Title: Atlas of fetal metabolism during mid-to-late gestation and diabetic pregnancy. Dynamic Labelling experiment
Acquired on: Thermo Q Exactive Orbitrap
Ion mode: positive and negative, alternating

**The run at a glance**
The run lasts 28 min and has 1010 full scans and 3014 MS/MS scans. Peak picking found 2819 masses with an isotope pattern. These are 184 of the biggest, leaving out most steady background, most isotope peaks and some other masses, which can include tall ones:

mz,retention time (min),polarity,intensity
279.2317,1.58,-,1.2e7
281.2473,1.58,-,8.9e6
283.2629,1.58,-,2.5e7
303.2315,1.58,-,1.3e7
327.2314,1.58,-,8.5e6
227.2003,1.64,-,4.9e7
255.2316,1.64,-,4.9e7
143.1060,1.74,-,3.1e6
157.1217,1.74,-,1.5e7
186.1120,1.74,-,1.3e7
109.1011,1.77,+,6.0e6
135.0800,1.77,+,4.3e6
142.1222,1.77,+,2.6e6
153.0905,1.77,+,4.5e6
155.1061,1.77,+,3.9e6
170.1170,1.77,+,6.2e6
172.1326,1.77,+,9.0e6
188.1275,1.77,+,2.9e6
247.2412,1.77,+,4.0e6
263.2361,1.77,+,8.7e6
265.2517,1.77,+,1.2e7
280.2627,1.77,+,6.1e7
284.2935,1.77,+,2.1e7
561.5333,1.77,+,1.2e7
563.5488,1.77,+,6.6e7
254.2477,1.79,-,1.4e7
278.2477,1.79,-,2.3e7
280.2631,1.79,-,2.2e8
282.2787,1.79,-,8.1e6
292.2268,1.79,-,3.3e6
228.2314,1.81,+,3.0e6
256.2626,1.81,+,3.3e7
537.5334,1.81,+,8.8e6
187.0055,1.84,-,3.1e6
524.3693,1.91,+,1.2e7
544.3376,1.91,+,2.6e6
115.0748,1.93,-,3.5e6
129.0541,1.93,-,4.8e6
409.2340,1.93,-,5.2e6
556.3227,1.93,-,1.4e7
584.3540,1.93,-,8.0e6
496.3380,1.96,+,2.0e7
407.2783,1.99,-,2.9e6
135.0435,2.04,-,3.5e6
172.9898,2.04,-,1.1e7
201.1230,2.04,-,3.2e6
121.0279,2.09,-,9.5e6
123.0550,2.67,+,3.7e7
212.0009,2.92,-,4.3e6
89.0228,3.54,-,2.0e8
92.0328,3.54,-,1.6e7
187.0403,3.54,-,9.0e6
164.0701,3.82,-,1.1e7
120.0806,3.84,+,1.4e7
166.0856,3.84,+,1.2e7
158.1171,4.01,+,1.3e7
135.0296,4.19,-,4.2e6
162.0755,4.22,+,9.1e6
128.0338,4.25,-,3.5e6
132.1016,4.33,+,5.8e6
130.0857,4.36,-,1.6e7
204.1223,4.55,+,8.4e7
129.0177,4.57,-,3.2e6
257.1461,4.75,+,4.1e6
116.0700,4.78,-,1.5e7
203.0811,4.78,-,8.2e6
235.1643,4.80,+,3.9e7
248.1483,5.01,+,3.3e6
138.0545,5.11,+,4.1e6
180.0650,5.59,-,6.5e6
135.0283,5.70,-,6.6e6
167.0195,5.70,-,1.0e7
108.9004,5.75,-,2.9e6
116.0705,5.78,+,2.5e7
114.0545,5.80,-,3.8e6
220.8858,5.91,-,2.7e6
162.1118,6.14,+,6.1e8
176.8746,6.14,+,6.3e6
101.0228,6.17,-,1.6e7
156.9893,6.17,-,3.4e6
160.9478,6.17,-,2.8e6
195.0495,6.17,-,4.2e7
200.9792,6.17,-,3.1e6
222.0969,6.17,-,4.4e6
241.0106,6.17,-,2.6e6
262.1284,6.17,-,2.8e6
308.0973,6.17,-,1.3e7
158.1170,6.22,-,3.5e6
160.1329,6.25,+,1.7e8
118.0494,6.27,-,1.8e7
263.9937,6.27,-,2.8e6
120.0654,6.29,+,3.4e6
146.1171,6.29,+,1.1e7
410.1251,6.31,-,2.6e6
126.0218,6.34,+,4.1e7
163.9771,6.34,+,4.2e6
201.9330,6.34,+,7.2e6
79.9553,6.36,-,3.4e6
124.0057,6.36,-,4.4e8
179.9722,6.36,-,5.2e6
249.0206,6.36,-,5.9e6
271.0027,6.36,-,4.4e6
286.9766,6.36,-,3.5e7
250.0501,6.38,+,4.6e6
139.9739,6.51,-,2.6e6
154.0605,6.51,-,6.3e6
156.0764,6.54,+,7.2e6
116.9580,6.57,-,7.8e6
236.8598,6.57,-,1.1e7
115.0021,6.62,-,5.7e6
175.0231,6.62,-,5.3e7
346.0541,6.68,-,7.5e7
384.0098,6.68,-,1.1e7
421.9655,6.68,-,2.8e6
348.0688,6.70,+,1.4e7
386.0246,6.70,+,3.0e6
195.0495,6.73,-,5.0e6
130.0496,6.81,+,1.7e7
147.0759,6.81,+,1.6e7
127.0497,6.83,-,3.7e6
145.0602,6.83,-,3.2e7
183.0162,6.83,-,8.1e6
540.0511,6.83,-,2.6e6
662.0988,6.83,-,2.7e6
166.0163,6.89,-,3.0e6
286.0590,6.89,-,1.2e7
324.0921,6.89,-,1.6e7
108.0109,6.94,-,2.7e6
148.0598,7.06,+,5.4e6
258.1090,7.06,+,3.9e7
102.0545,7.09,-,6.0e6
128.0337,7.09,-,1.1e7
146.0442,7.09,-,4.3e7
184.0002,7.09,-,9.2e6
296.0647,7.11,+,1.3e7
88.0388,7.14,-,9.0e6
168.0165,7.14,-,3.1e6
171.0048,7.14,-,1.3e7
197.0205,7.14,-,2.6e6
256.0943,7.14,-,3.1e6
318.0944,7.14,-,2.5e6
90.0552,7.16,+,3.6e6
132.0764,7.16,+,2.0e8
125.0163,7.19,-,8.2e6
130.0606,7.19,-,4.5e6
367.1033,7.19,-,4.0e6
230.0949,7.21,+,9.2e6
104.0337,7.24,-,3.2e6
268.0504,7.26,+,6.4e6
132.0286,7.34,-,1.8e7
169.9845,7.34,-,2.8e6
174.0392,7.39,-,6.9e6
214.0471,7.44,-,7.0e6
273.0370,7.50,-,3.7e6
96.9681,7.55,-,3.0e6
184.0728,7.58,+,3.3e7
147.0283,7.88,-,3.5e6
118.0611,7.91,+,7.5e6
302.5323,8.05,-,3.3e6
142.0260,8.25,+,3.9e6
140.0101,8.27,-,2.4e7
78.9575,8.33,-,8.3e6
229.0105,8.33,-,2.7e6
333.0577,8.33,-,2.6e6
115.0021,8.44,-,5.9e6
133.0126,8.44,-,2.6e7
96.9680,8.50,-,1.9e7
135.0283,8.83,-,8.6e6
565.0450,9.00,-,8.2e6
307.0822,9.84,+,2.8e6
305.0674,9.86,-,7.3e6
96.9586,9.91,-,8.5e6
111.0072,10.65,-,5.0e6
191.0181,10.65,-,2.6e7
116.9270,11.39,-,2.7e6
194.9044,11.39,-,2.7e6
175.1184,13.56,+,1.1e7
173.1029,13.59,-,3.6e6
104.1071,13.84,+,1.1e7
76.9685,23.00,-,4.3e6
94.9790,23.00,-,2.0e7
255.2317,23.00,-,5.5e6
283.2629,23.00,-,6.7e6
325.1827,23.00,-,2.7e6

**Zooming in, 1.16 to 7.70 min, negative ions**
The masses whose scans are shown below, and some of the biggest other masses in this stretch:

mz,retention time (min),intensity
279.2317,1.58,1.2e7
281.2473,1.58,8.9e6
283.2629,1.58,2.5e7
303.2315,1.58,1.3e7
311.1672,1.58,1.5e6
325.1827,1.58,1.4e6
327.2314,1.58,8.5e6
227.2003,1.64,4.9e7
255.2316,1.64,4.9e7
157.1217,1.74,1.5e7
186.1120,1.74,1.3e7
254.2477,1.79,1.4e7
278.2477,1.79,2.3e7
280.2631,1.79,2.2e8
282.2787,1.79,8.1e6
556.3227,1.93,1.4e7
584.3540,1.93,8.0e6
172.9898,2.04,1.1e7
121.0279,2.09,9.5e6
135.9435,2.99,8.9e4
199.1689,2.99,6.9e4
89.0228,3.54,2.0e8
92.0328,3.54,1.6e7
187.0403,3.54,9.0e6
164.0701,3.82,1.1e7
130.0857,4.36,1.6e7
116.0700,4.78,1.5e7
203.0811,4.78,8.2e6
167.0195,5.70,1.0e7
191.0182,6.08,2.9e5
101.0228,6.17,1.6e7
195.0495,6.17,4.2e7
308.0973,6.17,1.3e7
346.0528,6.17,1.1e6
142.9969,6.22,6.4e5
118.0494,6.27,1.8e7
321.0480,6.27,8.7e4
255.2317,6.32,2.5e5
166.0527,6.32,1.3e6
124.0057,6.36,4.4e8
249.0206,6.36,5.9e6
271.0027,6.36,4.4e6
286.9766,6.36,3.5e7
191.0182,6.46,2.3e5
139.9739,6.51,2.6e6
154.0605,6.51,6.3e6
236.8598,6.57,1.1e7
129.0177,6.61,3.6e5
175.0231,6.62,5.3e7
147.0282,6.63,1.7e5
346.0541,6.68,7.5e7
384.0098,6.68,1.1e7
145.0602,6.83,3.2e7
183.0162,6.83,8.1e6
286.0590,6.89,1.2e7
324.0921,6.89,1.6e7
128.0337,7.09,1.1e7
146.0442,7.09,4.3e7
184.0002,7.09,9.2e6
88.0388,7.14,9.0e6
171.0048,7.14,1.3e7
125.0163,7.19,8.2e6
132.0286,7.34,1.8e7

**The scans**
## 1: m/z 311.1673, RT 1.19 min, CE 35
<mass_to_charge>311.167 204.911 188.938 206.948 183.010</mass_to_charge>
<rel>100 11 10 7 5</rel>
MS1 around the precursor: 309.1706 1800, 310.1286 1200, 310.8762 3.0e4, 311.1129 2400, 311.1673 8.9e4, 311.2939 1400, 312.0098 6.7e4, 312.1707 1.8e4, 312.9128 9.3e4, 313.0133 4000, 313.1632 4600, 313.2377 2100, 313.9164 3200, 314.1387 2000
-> C17H27O3S-; most likely C17H28O3S as [M-H]-. No structure assigned.

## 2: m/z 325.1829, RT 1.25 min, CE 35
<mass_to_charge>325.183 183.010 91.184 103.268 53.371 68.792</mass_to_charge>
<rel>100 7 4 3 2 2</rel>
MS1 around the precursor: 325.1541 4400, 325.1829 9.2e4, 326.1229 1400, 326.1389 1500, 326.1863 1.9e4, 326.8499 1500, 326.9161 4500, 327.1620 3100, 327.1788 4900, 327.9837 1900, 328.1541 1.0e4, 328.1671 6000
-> Best ion formula, uncertain: C18H29O3S-. A better scan would help confirm this.

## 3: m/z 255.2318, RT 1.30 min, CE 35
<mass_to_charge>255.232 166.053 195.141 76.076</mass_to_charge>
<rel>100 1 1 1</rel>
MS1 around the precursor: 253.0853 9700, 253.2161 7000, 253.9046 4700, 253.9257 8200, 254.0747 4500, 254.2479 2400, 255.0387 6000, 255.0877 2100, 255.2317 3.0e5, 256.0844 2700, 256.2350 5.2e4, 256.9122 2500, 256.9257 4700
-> Best ion formula, uncertain: C16H31O2-.

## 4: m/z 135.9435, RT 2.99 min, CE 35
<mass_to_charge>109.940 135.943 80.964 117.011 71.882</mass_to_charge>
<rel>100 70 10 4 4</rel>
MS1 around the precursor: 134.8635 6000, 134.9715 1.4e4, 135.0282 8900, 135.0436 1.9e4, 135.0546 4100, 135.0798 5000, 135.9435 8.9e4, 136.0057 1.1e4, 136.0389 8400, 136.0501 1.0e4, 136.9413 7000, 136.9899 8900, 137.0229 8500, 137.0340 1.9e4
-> Reads as inorganic or metal-containing ion. Confidence 0.65.

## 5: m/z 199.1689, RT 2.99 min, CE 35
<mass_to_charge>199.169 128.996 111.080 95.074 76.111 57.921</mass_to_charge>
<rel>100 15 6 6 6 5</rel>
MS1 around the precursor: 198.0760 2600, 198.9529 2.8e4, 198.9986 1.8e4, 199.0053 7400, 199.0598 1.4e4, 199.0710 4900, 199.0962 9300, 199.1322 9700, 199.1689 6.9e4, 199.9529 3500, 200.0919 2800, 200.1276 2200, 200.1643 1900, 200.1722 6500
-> Best ion formula, uncertain: C12H23O2-. The spectrum may be mixed.

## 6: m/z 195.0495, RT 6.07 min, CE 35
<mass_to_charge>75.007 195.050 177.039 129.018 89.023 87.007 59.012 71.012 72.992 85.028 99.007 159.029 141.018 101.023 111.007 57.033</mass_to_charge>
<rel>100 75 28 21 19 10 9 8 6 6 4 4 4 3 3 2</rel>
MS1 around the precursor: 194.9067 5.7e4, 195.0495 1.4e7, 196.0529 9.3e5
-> The ion is C6H11O7-. A better scan would help confirm this. Much of the strong signal is not assigned to this ion.

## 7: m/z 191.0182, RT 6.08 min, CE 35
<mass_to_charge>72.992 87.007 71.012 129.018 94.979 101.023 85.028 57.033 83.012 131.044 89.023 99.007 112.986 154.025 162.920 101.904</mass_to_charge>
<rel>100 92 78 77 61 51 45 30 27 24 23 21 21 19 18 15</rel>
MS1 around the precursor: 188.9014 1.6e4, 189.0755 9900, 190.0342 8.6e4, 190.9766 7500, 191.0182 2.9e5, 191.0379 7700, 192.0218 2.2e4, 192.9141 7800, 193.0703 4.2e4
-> The ion is C6H7O7-. A better scan would help confirm this. Much of the strong signal is not assigned to this ion.

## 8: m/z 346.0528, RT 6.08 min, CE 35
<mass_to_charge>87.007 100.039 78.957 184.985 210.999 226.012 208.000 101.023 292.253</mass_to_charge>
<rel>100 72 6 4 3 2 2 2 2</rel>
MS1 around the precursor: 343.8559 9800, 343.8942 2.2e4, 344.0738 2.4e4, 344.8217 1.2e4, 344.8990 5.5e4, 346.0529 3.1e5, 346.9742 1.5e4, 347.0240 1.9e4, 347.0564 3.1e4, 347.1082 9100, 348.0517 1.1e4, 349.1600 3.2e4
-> No annotation.

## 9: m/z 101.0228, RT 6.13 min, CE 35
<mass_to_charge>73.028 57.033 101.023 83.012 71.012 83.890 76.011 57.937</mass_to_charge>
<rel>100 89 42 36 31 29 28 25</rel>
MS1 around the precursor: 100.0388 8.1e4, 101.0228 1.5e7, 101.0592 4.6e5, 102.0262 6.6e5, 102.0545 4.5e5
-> Neutral losses: H2O to 83.012, CO to 73.028, CH2O to 71.012, CO2 to 57.033.

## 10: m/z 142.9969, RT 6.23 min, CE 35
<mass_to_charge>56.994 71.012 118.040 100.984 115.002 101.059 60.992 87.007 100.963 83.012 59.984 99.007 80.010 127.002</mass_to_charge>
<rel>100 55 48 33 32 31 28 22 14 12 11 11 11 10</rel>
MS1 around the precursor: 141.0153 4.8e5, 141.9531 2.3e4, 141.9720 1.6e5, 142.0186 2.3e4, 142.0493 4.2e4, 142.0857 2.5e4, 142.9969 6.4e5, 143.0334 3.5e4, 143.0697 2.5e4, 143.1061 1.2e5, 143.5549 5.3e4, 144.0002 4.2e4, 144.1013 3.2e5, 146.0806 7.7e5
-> Neutral losses: CO to 115.002, CO2 to 99.007.

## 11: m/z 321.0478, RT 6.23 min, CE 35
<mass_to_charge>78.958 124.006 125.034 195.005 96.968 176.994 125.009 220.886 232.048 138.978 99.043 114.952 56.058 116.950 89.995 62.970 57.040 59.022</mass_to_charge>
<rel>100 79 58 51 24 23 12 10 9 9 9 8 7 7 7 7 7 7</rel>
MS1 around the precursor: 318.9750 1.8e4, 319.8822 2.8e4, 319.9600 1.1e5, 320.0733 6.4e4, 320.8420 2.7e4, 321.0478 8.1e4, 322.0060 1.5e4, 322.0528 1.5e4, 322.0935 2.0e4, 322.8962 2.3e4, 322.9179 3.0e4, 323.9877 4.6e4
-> Best ion formula, uncertain: C10H14N2O8P-. Much of the strong signal is not assigned to this ion.

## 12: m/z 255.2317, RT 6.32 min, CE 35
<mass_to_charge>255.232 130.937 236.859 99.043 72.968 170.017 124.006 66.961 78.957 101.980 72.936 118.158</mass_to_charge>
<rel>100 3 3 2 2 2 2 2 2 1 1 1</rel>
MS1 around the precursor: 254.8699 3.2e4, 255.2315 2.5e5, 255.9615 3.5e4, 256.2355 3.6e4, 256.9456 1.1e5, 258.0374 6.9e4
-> Best ion formula, uncertain: C16H31O2-. A better scan would help confirm this.

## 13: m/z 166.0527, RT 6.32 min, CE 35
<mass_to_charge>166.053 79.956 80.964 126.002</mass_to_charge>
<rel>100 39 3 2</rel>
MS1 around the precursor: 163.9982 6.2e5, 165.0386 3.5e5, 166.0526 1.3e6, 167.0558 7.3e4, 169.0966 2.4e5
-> Reads as inorganic or metal-containing ion. A better scan would help confirm this. Confidence 0.78.

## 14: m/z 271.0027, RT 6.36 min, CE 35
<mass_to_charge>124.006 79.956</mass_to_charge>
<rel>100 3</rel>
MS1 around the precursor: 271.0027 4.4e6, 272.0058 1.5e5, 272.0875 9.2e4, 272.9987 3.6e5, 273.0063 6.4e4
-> Best ion formula, uncertain: C4H12N2NaO6S2-. Another ion of the same compound would help confirm this. Much of the strong signal is not assigned to this ion.

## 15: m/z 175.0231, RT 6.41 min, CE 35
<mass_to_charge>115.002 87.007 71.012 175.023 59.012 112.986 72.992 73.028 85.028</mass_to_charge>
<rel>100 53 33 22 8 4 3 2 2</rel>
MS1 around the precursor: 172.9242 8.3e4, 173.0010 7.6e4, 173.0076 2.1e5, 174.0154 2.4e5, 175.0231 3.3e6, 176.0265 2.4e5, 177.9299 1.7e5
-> Best ion formula, uncertain: C6H7O6-. The call may need more than this one scan. Much of the strong signal is not assigned to this ion.

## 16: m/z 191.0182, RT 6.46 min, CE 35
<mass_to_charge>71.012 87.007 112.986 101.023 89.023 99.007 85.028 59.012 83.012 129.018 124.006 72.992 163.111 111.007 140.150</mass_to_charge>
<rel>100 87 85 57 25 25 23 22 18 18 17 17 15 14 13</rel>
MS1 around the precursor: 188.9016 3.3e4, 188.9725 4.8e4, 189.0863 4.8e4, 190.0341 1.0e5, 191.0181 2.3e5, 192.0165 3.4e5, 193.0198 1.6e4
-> Best ion formula, uncertain: C6H7O7-. Another ion of the same compound would help confirm this. Much of the strong signal is not assigned to this ion.

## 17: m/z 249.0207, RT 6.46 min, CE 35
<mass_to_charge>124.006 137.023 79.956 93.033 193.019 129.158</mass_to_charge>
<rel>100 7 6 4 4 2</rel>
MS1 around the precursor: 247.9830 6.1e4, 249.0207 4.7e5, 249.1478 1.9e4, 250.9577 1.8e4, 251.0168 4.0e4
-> Best ion formula, uncertain: C4H13N2O6S2-. Much of the strong signal is not assigned to this ion.

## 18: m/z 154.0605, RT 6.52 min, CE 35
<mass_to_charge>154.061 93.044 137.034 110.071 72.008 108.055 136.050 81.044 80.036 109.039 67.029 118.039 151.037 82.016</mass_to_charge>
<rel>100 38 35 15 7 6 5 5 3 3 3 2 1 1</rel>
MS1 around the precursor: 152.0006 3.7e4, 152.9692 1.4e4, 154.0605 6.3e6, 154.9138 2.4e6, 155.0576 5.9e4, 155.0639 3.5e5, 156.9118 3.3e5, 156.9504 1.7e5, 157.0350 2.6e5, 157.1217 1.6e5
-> Neutral losses: NH3 to 137.034, H2O to 136.050, CO2 to 110.071, CH2O2 to 108.055.

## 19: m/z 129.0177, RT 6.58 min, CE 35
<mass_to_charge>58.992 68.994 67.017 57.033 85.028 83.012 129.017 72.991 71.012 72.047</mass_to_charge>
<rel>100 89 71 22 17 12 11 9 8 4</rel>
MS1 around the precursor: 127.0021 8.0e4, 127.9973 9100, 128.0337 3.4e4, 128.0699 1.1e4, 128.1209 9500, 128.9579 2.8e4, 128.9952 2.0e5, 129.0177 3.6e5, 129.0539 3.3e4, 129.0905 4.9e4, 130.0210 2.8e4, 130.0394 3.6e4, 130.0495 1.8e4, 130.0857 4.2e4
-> Neutral losses: CO2 to 85.028, CH2O2 to 83.012.

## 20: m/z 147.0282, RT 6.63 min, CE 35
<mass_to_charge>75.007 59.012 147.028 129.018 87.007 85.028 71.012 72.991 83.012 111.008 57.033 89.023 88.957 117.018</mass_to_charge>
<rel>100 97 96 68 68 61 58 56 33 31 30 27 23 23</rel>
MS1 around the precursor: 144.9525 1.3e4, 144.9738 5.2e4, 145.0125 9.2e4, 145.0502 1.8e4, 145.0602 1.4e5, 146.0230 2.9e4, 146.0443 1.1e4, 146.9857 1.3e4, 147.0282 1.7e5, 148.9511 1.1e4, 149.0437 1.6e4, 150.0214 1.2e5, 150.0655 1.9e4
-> Neutral losses: H2O to 129.018, 2 H2O to 111.008, C2H4O2 to 87.007, CH2O2 + H2O to 83.012.

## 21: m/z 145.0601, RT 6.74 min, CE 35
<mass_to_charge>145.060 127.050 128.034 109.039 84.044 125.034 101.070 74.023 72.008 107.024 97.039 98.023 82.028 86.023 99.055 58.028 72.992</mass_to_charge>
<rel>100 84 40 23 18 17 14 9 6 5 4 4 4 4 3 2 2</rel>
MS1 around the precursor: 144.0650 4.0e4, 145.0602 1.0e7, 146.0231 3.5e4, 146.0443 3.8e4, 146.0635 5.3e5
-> Neutral losses: NH3 to 128.034, H2O to 127.050, 2 H2O to 109.039, CO2 to 101.070.

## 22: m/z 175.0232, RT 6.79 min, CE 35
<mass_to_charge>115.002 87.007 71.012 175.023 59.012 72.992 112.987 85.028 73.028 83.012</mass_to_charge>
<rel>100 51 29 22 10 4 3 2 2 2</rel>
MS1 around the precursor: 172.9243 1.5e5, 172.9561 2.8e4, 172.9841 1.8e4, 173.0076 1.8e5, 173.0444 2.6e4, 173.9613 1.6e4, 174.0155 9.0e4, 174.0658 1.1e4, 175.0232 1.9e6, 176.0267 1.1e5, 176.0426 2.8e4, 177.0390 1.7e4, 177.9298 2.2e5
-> The ion is C6H7O6-. A better scan would help confirm this. Much of the strong signal is not assigned to this ion.

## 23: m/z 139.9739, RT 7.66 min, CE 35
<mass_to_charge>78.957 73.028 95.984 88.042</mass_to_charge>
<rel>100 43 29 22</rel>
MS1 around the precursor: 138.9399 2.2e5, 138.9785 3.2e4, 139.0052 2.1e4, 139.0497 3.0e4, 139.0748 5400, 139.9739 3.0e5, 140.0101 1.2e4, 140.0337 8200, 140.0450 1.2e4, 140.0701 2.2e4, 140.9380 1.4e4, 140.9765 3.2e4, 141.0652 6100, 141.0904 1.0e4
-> Reads as inorganic or metal-containing ion. Confidence 0.80.

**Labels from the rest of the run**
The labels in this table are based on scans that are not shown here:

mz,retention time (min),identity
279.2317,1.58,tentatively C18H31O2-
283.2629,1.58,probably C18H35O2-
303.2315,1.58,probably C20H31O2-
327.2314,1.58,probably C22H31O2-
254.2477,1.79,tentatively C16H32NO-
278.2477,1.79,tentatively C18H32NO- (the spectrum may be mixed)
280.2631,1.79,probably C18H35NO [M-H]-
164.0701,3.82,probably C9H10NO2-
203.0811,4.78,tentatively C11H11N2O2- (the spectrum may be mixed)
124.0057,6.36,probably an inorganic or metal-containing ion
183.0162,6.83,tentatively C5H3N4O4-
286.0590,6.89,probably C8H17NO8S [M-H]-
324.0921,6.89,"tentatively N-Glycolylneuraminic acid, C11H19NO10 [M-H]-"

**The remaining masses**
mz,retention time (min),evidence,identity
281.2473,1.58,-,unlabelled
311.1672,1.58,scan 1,probably C17H28O3S [M-H]-
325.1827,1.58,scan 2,tentatively C18H29O3S-
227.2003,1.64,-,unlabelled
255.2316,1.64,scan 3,tentatively C16H31O2-
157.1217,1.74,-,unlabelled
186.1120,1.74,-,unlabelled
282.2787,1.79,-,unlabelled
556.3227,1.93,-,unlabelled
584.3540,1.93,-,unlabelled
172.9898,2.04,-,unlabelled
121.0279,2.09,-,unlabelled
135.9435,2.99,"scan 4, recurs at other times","probably an inorganic or metal-containing ion (perhaps background, or a peak's tail)"
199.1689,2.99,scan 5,tentatively C12H23O2- (the spectrum may be mixed)
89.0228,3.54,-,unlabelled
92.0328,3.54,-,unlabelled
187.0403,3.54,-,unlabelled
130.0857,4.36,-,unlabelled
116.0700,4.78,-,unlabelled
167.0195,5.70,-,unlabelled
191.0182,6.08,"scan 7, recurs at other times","probably C6H7O7- (the spectrum may be mixed) (perhaps background, or a peak's tail)"
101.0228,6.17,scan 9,unlabelled
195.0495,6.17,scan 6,probably C6H11O7- (the spectrum may be mixed)
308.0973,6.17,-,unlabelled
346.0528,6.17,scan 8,unlabelled
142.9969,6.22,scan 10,unlabelled
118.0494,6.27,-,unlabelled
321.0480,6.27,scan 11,tentatively C10H14N2O8P- (the spectrum may be mixed)
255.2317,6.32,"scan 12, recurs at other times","tentatively C16H31O2- (perhaps background, or a peak's tail)"
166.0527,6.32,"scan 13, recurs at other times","probably an inorganic or metal-containing ion (perhaps background, or a peak's tail)"
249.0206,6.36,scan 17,tentatively C4H13N2O6S2- (the spectrum may be mixed)
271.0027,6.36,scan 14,tentatively C4H12N2NaO6S2- (the spectrum may be mixed)
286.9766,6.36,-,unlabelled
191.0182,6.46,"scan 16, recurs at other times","tentatively C6H7O7- (the spectrum may be mixed) (perhaps background, or a peak's tail)"
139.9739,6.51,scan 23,probably an inorganic or metal-containing ion
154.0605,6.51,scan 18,unlabelled
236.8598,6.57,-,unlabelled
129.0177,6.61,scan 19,unlabelled
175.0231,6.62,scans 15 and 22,tentatively C6H7O6- (the spectrum may be mixed)
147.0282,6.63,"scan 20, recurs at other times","unlabelled (perhaps background, or a peak's tail)"
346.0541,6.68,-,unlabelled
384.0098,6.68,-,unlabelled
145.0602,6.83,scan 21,unlabelled
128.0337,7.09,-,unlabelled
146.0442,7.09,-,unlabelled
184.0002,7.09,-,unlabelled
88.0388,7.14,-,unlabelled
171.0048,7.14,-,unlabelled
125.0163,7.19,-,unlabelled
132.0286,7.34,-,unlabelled